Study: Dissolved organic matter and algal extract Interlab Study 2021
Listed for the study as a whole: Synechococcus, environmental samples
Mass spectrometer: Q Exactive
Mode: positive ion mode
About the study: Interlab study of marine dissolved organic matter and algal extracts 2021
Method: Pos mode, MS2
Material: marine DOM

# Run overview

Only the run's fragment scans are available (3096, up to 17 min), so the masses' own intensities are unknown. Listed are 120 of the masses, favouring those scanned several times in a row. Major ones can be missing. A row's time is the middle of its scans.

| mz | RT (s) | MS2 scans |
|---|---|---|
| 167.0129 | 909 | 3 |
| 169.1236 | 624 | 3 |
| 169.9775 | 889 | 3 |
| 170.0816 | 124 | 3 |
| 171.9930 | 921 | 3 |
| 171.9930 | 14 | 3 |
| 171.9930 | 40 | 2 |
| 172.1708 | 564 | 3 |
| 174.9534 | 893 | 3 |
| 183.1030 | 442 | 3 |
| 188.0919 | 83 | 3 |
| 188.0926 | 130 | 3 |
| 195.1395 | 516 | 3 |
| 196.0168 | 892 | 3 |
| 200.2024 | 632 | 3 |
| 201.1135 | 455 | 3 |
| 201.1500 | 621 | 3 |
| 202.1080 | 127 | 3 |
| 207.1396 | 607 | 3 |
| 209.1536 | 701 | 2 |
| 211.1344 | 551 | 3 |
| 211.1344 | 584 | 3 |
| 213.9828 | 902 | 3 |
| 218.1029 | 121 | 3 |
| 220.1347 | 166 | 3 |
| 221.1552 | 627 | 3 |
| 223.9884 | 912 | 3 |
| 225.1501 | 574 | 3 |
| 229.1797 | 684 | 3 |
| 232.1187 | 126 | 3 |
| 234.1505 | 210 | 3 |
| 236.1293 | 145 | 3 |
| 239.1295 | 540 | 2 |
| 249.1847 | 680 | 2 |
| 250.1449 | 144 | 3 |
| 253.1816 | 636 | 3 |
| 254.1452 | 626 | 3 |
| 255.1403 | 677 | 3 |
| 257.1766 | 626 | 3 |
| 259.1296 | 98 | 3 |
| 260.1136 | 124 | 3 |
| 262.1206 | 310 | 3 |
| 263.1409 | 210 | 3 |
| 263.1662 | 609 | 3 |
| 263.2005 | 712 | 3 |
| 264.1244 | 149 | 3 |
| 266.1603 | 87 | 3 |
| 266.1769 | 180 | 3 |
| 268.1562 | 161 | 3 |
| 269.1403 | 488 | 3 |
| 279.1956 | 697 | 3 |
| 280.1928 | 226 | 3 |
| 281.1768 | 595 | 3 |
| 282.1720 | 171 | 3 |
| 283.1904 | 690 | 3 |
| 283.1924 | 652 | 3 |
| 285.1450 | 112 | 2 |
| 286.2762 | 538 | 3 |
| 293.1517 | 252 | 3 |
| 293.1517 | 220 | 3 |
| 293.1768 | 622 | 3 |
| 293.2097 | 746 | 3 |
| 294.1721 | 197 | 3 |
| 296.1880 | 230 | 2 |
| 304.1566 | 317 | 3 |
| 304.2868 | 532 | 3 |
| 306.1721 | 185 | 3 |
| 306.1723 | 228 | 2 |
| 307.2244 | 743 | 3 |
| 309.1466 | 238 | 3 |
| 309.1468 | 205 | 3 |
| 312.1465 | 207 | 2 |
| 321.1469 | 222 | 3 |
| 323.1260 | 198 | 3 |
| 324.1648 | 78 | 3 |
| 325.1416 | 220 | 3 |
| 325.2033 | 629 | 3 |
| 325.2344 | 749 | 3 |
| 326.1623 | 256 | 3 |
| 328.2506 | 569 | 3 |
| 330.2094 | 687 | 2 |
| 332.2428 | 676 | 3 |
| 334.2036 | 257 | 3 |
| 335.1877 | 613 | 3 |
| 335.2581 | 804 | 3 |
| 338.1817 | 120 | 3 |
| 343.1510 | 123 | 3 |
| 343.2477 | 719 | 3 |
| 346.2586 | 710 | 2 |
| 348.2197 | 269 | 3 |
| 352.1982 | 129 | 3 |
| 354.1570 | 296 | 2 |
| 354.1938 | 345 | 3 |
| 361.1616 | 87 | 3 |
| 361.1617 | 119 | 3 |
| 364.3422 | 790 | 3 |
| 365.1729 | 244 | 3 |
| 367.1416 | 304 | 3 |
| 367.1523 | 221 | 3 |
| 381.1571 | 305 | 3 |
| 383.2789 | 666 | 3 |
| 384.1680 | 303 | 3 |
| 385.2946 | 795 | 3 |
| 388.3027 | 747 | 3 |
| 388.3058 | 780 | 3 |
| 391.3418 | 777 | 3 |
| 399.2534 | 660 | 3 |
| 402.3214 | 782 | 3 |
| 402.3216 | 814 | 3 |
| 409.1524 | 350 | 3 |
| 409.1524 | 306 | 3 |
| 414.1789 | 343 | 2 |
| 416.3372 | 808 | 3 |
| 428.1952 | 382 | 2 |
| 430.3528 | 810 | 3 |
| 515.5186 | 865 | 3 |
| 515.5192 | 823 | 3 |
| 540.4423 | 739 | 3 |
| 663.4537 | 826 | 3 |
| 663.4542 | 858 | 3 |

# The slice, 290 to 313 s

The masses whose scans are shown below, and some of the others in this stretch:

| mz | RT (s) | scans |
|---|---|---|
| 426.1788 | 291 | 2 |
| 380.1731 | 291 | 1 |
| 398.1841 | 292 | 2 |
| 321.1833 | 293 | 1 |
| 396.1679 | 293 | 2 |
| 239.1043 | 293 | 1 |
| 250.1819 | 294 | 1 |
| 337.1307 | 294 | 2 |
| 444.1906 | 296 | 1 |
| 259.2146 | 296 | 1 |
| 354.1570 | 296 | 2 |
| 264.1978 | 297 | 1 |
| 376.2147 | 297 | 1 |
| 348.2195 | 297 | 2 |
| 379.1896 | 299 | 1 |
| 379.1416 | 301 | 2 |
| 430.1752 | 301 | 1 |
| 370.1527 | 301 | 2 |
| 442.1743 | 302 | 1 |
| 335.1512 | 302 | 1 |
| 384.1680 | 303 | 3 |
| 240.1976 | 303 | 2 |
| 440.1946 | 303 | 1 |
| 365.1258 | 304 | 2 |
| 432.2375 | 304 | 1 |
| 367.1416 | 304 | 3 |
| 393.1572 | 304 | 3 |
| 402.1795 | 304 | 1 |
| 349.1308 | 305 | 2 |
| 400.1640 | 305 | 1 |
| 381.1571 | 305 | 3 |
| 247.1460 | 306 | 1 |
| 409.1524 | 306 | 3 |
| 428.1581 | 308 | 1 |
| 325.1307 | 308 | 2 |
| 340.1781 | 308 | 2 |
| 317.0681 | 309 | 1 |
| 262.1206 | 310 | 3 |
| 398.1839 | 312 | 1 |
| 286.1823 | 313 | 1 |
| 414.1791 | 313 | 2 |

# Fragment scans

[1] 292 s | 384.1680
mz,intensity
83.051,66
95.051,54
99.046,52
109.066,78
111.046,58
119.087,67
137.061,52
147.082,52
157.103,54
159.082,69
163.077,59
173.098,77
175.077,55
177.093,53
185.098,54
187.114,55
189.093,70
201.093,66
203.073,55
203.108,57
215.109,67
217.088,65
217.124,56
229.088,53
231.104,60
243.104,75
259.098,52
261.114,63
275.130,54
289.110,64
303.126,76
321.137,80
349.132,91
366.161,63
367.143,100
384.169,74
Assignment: Composition C18H26NO8+; not identified further. (p = 1.00).
Peaks: 83.051: C5H7O+; 95.051: C6H7O+; 99.046: C5H7O2+; 109.066: C7H9O+; 111.046: C6H7O2+; 119.087: C9H11+; 137.061: C8H9O2+; 147.082: C10H11O+; 157.103: C12H13+; 159.082: C11H11O+; 163.077: C10H11O2+; 173.098: C12H13O+; 175.077: C11H11O2+; 177.093: C11H13O2+; 185.098: C13H13O+ loss of C5H13NO7; 187.114: C13H15O+ loss of C5H11NO7; 189.093: C12H13O2+ loss of C6H13NO6; 201.093: C13H13O2+ loss of C5H13NO6; 203.073: C12H11O3+ loss of C6H15NO5; 203.108: C13H15O2+ loss of C5H11NO6; 215.109: C14H15O2+ loss of C4H11NO6; 217.088: C13H13O3+ loss of C5H13NO5; 217.124: C14H17O2+ loss of C4H9NO6; 231.104: C14H15O3+ loss of C4H11NO5; 243.104: C15H15O3+; 261.114: C15H17O4+ loss of C3H9NO4; 275.130: C16H19O4+ loss of C2H7NO4; 289.110: C16H17O5+; 303.126: C17H19O5+; 321.137: C17H21O6+ loss of CH5NO2; 349.132: C18H21O7+ loss of H2O + NH3; 367.143: C18H23O8+ loss of NH3; 384.169: C18H26NO8+ precursor

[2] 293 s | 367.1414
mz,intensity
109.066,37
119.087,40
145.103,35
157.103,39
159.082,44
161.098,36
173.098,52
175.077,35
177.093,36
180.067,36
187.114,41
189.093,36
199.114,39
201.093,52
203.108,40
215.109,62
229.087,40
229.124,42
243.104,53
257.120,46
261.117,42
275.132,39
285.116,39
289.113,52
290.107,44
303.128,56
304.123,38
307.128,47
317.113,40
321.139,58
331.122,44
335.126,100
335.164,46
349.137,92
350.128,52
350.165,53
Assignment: Likely formula C18H22O8 ([M+H]+, ion C18H23O8+). (p = 0.94).
Peaks: 109.066: C7H9O+; 119.087: C9H11+; 157.103: C12H13+; 159.082: C11H11O+; 161.098: C11H13O+; 173.098: C12H13O+ loss of C6H10O7; 175.077: C11H11O2+ loss of C7H12O6; 177.093: C11H13O2+ loss of C7H10O6; 187.114: C13H15O+ loss of C5H8O7; 189.093: C12H13O2+ loss of C6H10O6; 199.114: C14H15O+ loss of C4H8O7; 201.093: C13H13O2+ loss of C5H10O6; 203.108: C13H15O2+ loss of C5H8O6; 215.109: C14H15O2+ loss of C4H8O6; 229.087: C14H13O3+ loss of C4H10O5; 229.124: C15H17O2+ loss of C3H6O6; 243.104: C15H15O3+ loss of C3H8O5; 257.120: C16H17O3+ loss of C2H6O5; 275.132: C16H19O4+ loss of C2H4O4; 285.116: C17H17O4+; 331.122: C18H19O6+ loss of 2 H2O

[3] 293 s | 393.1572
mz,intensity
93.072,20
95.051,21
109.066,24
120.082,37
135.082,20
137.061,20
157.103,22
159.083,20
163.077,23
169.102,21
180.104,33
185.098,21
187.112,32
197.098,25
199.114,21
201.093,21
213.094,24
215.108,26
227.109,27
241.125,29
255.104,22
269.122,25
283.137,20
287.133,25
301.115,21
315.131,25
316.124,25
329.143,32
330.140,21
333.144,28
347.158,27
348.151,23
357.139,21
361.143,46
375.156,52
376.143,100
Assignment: Neutral losses: CH2O2 + H2O to 329.143, C6H12O6 to 213.094. Low-mass fragments fit 157.103 C12H13+, 120.082 C8H10N+, 109.066 C7H9O+, 95.051 C6H7O+, 93.072 C7H9+. No confident formula. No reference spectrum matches.

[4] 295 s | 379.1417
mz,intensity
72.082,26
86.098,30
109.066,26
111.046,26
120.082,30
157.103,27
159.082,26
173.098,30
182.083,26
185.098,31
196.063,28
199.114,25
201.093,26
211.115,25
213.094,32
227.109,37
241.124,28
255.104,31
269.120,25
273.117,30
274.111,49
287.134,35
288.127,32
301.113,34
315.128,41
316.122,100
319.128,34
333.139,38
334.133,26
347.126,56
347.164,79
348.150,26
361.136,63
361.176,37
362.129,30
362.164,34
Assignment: Neutral losses: CH2O2 + H2O to 315.128. Low-mass fragments fit 157.103 C12H13+, 120.082 C8H10N+, 111.046 C6H7O2+, 109.066 C7H9O+, 86.098 C5H12N+, 72.082 C4H10N+. No confident formula. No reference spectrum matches.

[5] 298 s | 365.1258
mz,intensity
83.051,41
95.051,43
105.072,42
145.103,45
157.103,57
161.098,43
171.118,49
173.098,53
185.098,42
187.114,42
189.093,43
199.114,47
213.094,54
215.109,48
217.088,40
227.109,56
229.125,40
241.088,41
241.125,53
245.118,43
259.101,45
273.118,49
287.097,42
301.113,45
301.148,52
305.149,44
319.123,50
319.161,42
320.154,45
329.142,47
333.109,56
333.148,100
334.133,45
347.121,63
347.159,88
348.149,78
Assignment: Tentative composition C18H21O8+. A better scan would help confirm this.

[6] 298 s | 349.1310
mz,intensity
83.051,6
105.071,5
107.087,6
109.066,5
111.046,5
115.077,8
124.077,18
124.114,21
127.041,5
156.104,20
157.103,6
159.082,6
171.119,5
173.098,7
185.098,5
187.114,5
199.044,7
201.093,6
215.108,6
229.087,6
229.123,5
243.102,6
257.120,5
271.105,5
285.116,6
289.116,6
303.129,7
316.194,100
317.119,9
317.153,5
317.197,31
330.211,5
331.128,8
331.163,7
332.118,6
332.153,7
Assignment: Likely formula C18H20O7 ([M+H]+, ion C18H21O7+).

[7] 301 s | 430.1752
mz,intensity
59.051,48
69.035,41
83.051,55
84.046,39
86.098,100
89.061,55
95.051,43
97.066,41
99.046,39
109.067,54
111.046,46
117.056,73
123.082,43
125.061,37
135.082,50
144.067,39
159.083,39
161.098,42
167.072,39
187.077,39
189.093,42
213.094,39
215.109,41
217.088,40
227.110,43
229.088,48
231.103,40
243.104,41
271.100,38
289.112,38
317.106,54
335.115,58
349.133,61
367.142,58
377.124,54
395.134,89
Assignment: Composition C19H28NO10+; not identified further. (p = 0.98).
Peaks: 59.051: C3H7O+; 69.035: C4H5O+; 83.051: C5H7O+; 89.061: C4H9O2+; 95.051: C6H7O+; 97.066: C6H9O+; 99.046: C5H7O2+; 109.067: C7H9O+; 111.046: C6H7O2+; 117.056: C5H9O3+; 125.061: C7H9O2+; 159.083: C11H11O+; 161.098: C11H13O+; 167.072: C9H11O3+; 187.077: C12H11O2+; 189.093: C12H13O2+; 213.094: C14H13O2+; 215.109: C14H15O2+; 217.088: C13H13O3+; 227.110: C15H15O2+; 229.088: C14H13O3+; 271.100: C16H15O4+; 289.112: C16H17O5+; 317.106: C17H17O6+; 335.115: C17H19O7+; 349.133: C18H21O7+; 367.142: C18H23O8+ loss of CH5NO2

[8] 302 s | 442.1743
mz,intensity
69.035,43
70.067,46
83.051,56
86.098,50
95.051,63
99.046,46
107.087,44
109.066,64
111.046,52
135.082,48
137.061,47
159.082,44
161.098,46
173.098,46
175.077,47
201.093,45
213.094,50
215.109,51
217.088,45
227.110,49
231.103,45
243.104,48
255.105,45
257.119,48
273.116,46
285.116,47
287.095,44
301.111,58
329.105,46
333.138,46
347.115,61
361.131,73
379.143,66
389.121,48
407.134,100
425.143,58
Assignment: Composition C20H28NO10+; not identified further. (p = 1.00).
Peaks: 69.035: C4H5O+; 83.051: C5H7O+; 95.051: C6H7O+; 99.046: C5H7O2+; 107.087: C8H11+; 109.066: C7H9O+; 111.046: C6H7O2+; 137.061: C8H9O2+; 159.082: C11H11O+; 161.098: C11H13O+; 173.098: C12H13O+; 175.077: C11H11O2+; 201.093: C13H13O2+; 213.094: C14H13O2+; 215.109: C14H15O2+; 217.088: C13H13O3+; 227.110: C15H15O2+; 243.104: C15H15O3+ loss of C5H13NO7; 257.119: C16H17O3+ loss of C4H11NO7; 273.116: C16H17O4+ loss of C4H11NO6; 285.116: C17H17O4+; 301.111: C17H17O5+; 329.105: C18H17O6+; 333.138: C18H21O6+ loss of C2H7NO4; 347.115: C18H19O7+; 361.131: C19H21O7+; 379.143: C19H23O8+ loss of CH5NO2

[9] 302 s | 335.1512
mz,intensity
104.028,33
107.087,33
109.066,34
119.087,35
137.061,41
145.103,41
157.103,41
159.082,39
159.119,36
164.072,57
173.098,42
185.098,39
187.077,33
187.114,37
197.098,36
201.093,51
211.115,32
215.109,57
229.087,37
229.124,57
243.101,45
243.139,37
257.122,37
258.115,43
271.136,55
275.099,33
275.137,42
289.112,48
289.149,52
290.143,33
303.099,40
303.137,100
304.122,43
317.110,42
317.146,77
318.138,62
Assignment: Likely formula C18H22O6 ([M+H]+, ion C18H23O6+). (p = 0.89).
Peaks: 104.028: C7H4O+•; 107.087: C8H11+; 109.066: C7H9O+; 119.087: C9H11+; 137.061: C8H9O2+ loss of C10H14O4; 157.103: C12H13+ loss of C6H10O6; 159.082: C11H11O+ loss of C7H12O5; 159.119: C12H15+ loss of C6H8O6; 173.098: C12H13O+ loss of C6H10O5; 185.098: C13H13O+ loss of C5H10O5; 187.077: C12H11O2+ loss of C6H12O4; 187.114: C13H15O+ loss of C5H8O5; 197.098: C14H13O+ loss of C4H10O5; 201.093: C13H13O2+ loss of C5H10O4; 211.115: C15H15O+ loss of C3H8O5; 215.109: C14H15O2+ loss of C4H8O4; 229.124: C15H17O2+ loss of C3H6O4; 271.136: C17H19O3+ loss of CH2O2 + H2O; 289.112: C16H17O5+ loss of C2H6O

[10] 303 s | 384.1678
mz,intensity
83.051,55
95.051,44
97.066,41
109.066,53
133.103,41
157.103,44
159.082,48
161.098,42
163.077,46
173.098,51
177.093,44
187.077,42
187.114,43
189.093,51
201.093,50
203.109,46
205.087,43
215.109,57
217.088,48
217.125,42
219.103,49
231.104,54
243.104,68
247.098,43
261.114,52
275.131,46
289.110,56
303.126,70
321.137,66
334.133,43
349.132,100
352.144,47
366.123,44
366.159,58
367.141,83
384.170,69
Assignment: Elutes with scan 2, and together they fit one molecule, C18H22O8, as [M+H]+ there and [M+NH4]+ here. The ion is then C18H26NO8+.
Peaks: 83.051: C5H7O+; 95.051: C6H7O+; 97.066: C6H9O+; 109.066: C7H9O+; 157.103: C12H13+; 159.082: C11H11O+; 161.098: C11H13O+; 163.077: C10H11O2+; 173.098: C12H13O+; 177.093: C11H13O2+; 187.077: C12H11O2+ loss of C6H15NO6; 187.114: C13H15O+ loss of C5H11NO7; 189.093: C12H13O2+ loss of C6H13NO6; 201.093: C13H13O2+ loss of C5H13NO6; 203.109: C13H15O2+ loss of C5H11NO6; 205.087: C12H13O3+ loss of C6H13NO5; 215.109: C14H15O2+ loss of C4H11NO6; 217.088: C13H13O3+ loss of C5H13NO5; 217.125: C14H17O2+ loss of C4H9NO6; 219.103: C13H15O3+ loss of C5H11NO5; 231.104: C14H15O3+ loss of C4H11NO5; 243.104: C15H15O3+; 261.114: C15H17O4+ loss of C3H9NO4; 275.131: C16H19O4+ loss of C2H7NO4; 289.110: C16H17O5+; 303.126: C17H19O5+; 321.137: C17H21O6+ loss of CH5NO2; 334.133: C17H20NO6+; 349.132: C18H21O7+ loss of H2O + NH3; 352.144: C17H22NO7+ loss of CH4O; 366.159: C18H24NO7+ loss of H2O; 367.141: C18H23O8+ loss of NH3; 384.170: C18H26NO8+ precursor

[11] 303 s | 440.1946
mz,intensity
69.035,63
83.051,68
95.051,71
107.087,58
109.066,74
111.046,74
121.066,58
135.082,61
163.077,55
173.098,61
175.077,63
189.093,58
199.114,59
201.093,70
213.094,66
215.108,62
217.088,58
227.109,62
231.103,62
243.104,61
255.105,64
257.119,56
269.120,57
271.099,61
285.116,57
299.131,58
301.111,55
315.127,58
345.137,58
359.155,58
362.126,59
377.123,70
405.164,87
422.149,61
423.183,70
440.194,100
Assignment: Tentative composition C21H30NO9+. (p = 0.74).
Peaks: 69.035: C4H5O+; 83.051: C5H7O+; 95.051: C6H7O+; 107.087: C8H11+; 109.066: C7H9O+; 111.046: C6H7O2+; 121.066: C8H9O+; 163.077: C10H11O2+; 173.098: C12H13O+; 175.077: C11H11O2+; 189.093: C12H13O2+; 199.114: C14H15O+; 201.093: C13H13O2+; 213.094: C14H13O2+; 215.108: C14H15O2+; 217.088: C13H13O3+; 227.109: C15H15O2+; 231.103: C14H15O3+; 243.104: C15H15O3+ loss of C6H15NO6; 257.119: C16H17O3+ loss of C5H13NO6; 299.131: C18H19O4+; 315.127: C18H19O5+; 345.137: C19H21O6+; 359.155: C20H23O6+; 362.126: C18H20NO7+; 440.194: C21H30NO9+ precursor

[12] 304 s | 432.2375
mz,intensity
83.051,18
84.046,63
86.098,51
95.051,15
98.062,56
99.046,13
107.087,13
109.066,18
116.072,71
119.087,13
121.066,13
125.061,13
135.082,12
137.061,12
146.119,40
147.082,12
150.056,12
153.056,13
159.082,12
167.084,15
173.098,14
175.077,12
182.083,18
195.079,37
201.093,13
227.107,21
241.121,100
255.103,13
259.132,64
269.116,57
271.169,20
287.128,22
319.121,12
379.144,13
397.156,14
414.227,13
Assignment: Ranked ion formulas (unconfirmed): C19H34N3O8+ 0.58. The first would be C19H33N3O8 as [M+H]+. If C19H34N3O8+: assigned product ions: 414.227 C19H32N3O7+, 287.128 C12H19N2O6+, 271.169 C13H23N2O4+, 269.116 C12H17N2O5+, 259.132 C11H19N2O5+, 241.121 C11H17N2O4+, 201.093 C13H13O2+, 195.079 C9H11N2O3+, 182.083 C9H12NO3+, 175.077 C11H11O2+, 173.098 C12H13O+, 167.084 C8H11N2O2+, 159.082 C11H11O+, 153.056 C8H9O3+, 150.056 C8H8NO2+, 147.082 C10H11O+, 146.119 C7H16NO2+, 137.061 C8H9O2+, 125.061 C7H9O2+, 121.066 C8H9O+, 119.087 C9H11+, 116.072 C5H10NO2+, 109.066 C7H9O+, 107.087 C8H11+, 99.046 C5H7O2+, 98.062 C5H8NO+, 95.051 C6H7O+, 86.098 C5H12N+, 84.046 C4H6NO+, 83.051 C5H7O+. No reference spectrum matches.

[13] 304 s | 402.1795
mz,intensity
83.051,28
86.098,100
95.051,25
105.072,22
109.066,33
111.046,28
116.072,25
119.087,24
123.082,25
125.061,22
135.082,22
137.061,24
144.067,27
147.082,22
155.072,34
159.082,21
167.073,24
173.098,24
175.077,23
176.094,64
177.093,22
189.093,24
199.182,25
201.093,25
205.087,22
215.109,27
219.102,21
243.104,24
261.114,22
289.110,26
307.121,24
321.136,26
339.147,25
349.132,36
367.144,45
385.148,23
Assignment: Composition C18H28NO9+; not identified further. This ion alone may not settle the call. (p = 0.94).
Peaks: 83.051: C5H7O+; 86.098: C5H12N+; 95.051: C6H7O+; 105.072: C8H9+; 109.066: C7H9O+; 111.046: C6H7O2+; 116.072: C5H10NO2+; 119.087: C9H11+; 125.061: C7H9O2+; 137.061: C8H9O2+; 144.067: C6H10NO3+; 147.082: C10H11O+; 155.072: C8H11O3+; 159.082: C11H11O+; 167.073: C9H11O3+; 173.098: C12H13O+; 175.077: C11H11O2+; 176.094: C7H14NO4+; 177.093: C11H13O2+; 189.093: C12H13O2+; 201.093: C13H13O2+; 215.109: C14H15O2+; 243.104: C15H15O3+; 261.114: C15H17O4+; 289.110: C16H17O5+; 307.121: C16H19O6+; 321.136: C17H21O6+; 339.147: C17H23O7+ loss of CH5NO2; 349.132: C18H21O7+ loss of 2 H2O + NH3; 367.144: C18H23O8+ loss of H2O + NH3

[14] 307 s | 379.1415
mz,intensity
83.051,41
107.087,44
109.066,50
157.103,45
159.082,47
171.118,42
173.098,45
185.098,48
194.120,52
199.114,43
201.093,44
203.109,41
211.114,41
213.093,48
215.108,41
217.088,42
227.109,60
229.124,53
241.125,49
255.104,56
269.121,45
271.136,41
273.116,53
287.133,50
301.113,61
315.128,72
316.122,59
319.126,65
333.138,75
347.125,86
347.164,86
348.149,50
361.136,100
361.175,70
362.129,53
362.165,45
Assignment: Tentative composition C19H23O8+. (p = 0.81).
Peaks: 83.051: C5H7O+; 107.087: C8H11+; 109.066: C7H9O+; 157.103: C12H13+; 159.082: C11H11O+; 171.118: C13H15+; 173.098: C12H13O+; 185.098: C13H13O+ loss of C6H10O7; 199.114: C14H15O+ loss of C5H8O7; 201.093: C13H13O2+ loss of C6H10O6; 203.109: C13H15O2+ loss of C6H8O6; 211.114: C15H15O+ loss of C4H8O7; 213.093: C14H13O2+ loss of C5H10O6; 215.108: C14H15O2+ loss of C5H8O6; 217.088: C13H13O3+ loss of C6H10O5; 227.109: C15H15O2+ loss of C4H8O6; 229.124: C15H17O2+ loss of C4H6O6; 241.125: C16H17O2+ loss of C3H6O6; 255.104: C16H15O3+ loss of C3H8O5; 269.121: C17H17O3+ loss of C2H6O5; 271.136: C17H19O3+ loss of C2H4O5; 273.116: C16H17O4+ loss of C3H6O4; 315.128: C18H19O5+ loss of CH2O2 + H2O; 333.138: C18H21O6+ loss of CH2O2

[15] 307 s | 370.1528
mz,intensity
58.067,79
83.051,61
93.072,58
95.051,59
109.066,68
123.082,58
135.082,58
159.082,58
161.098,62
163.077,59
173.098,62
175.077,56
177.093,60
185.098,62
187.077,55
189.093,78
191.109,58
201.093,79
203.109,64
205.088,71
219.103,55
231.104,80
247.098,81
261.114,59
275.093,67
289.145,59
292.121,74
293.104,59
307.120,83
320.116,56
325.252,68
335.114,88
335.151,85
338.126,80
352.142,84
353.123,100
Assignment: Composition C17H24NO8+; not identified further. A better scan would help confirm this. (p = 0.97).
Peaks: 83.051: C5H7O+; 93.072: C7H9+; 95.051: C6H7O+; 109.066: C7H9O+; 159.082: C11H11O+; 161.098: C11H13O+; 163.077: C10H11O2+; 173.098: C12H13O+ loss of C5H11NO7; 175.077: C11H11O2+ loss of C6H13NO6; 177.093: C11H13O2+ loss of C6H11NO6; 185.098: C13H13O+ loss of C4H11NO7; 187.077: C12H11O2+ loss of C5H13NO6; 189.093: C12H13O2+ loss of C5H11NO6; 191.109: C12H15O2+ loss of C5H9NO6; 201.093: C13H13O2+ loss of C4H11NO6; 203.109: C13H15O2+ loss of C4H9NO6; 205.088: C12H13O3+ loss of C5H11NO5; 231.104: C14H15O3+ loss of C3H9NO5; 247.098: C14H15O4+ loss of C3H9NO4; 261.114: C15H17O4+ loss of C2H7NO4; 275.093: C15H15O5+; 292.121: C15H18NO5+ loss of C2H6O3; 293.104: C15H17O6+ loss of C2H7NO2; 307.120: C16H19O6+ loss of CH5NO2; 320.116: C16H18NO6+; 338.126: C16H20NO7+ loss of CH4O; 352.142: C17H22NO7+ loss of H2O

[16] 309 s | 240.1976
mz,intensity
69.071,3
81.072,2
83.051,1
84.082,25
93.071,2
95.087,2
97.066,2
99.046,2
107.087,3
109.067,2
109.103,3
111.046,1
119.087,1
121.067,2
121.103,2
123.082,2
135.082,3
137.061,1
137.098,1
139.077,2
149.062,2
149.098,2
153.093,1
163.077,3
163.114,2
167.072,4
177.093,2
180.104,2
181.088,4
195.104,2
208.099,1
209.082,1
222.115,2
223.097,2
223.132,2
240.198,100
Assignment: Composition C14H26NO2+; not identified further. (p = 0.97).
Peaks: 69.071: C5H9+ loss of C9H17NO2; 81.072: C6H9+ loss of C8H17NO2; 83.051: C5H7O+ loss of C9H19NO; 84.082: C5H10N+ loss of C9H16O2; 93.071: C7H9+ loss of C7H17NO2; 95.087: C7H11+ loss of C7H15NO2; 97.066: C6H9O+ loss of C8H17NO; 99.046: C5H7O2+ loss of C9H19N; 107.087: C8H11+ loss of C6H15NO2; 109.067: C7H9O+ loss of C7H17NO; 109.103: C8H13+ loss of C6H13NO2; 111.046: C6H7O2+ loss of C8H19N; 119.087: C9H11+; 121.067: C8H9O+; 137.098: C9H13O+ loss of C5H13NO; 139.077: C8H11O2+ loss of C6H15N; 153.093: C9H13O2+ loss of C5H13N; 163.114: C11H15O+; 240.198: C14H26NO2+ precursor

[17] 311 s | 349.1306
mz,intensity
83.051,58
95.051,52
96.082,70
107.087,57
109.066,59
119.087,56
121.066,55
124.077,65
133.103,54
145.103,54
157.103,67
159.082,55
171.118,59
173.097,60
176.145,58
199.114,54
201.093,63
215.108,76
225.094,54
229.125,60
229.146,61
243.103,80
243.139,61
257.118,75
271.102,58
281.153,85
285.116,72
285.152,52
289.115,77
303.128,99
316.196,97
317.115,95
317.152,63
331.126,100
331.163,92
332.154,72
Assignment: Likely formula C18H20O7 ([M+H]+, ion C18H21O7+). (p = 0.88).
Peaks: 83.051: C5H7O+; 95.051: C6H7O+; 107.087: C8H11+; 109.066: C7H9O+; 119.087: C9H11+; 121.066: C8H9O+; 157.103: C12H13+ loss of C6H8O7; 159.082: C11H11O+ loss of C7H10O6; 171.118: C13H15+ loss of C5H6O7; 173.097: C12H13O+ loss of C6H8O6; 199.114: C14H15O+ loss of C4H6O6; 201.093: C13H13O2+ loss of C5H8O5; 215.108: C14H15O2+ loss of C4H6O5; 225.094: C15H13O2+ loss of C3H8O5; 229.125: C15H17O2+ loss of C3H4O5; 243.103: C15H15O3+ loss of C3H6O4; 243.139: C16H19O2+ loss of C2H2O5; 285.116: C17H17O4+ loss of CH2O2 + H2O

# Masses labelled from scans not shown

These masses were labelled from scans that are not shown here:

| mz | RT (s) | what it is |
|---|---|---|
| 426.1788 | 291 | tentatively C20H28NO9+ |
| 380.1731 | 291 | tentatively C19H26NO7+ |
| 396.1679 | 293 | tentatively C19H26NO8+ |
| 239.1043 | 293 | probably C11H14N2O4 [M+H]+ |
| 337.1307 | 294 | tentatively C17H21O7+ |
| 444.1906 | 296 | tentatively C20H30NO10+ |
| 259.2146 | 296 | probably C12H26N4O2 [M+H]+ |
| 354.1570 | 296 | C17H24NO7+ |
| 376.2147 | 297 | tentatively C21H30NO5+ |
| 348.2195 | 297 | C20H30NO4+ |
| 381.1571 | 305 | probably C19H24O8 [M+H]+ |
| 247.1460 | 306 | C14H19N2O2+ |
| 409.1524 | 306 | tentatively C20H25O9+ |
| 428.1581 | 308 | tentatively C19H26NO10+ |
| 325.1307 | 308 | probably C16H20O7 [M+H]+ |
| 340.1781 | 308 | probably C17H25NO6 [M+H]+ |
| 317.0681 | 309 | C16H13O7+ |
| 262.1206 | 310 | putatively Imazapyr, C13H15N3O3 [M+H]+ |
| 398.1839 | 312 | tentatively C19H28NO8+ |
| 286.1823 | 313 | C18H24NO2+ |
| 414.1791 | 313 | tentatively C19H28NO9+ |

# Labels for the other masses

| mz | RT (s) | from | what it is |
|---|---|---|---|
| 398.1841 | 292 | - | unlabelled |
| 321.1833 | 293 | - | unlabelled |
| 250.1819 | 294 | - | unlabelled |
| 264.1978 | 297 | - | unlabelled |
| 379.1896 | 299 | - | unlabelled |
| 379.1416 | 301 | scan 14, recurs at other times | tentatively C19H23O8+ (perhaps background, or a peak's tail) |
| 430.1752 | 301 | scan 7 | C19H28NO10+ |
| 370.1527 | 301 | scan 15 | probably C17H24NO8+ |
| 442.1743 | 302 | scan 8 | C20H28NO10+ |
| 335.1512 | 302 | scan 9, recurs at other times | probably C18H22O6 [M+H]+ (perhaps background, or a peak's tail) |
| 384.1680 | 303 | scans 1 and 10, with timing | probably [M+NH4]+ of the molecule that gives 367.1416 (C18H22O8) |
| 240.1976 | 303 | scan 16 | C14H26NO2+ |
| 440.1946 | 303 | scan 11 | tentatively C21H30NO9+ |
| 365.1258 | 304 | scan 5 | tentatively C18H21O8+ |
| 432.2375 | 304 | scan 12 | unlabelled |
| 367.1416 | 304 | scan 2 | probably C18H22O8 [M+H]+ |
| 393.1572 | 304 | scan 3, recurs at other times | unlabelled (perhaps background, or a peak's tail) |
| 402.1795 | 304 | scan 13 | probably C18H28NO9+ |
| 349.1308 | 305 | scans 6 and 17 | probably C18H20O7 [M+H]+ |
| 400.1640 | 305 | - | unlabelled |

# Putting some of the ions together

- At 304 s, 2 masses probably come from one molecule, C18H22O8: 367.1416 [M+H]+ and 384.1680 [M+NH4]+.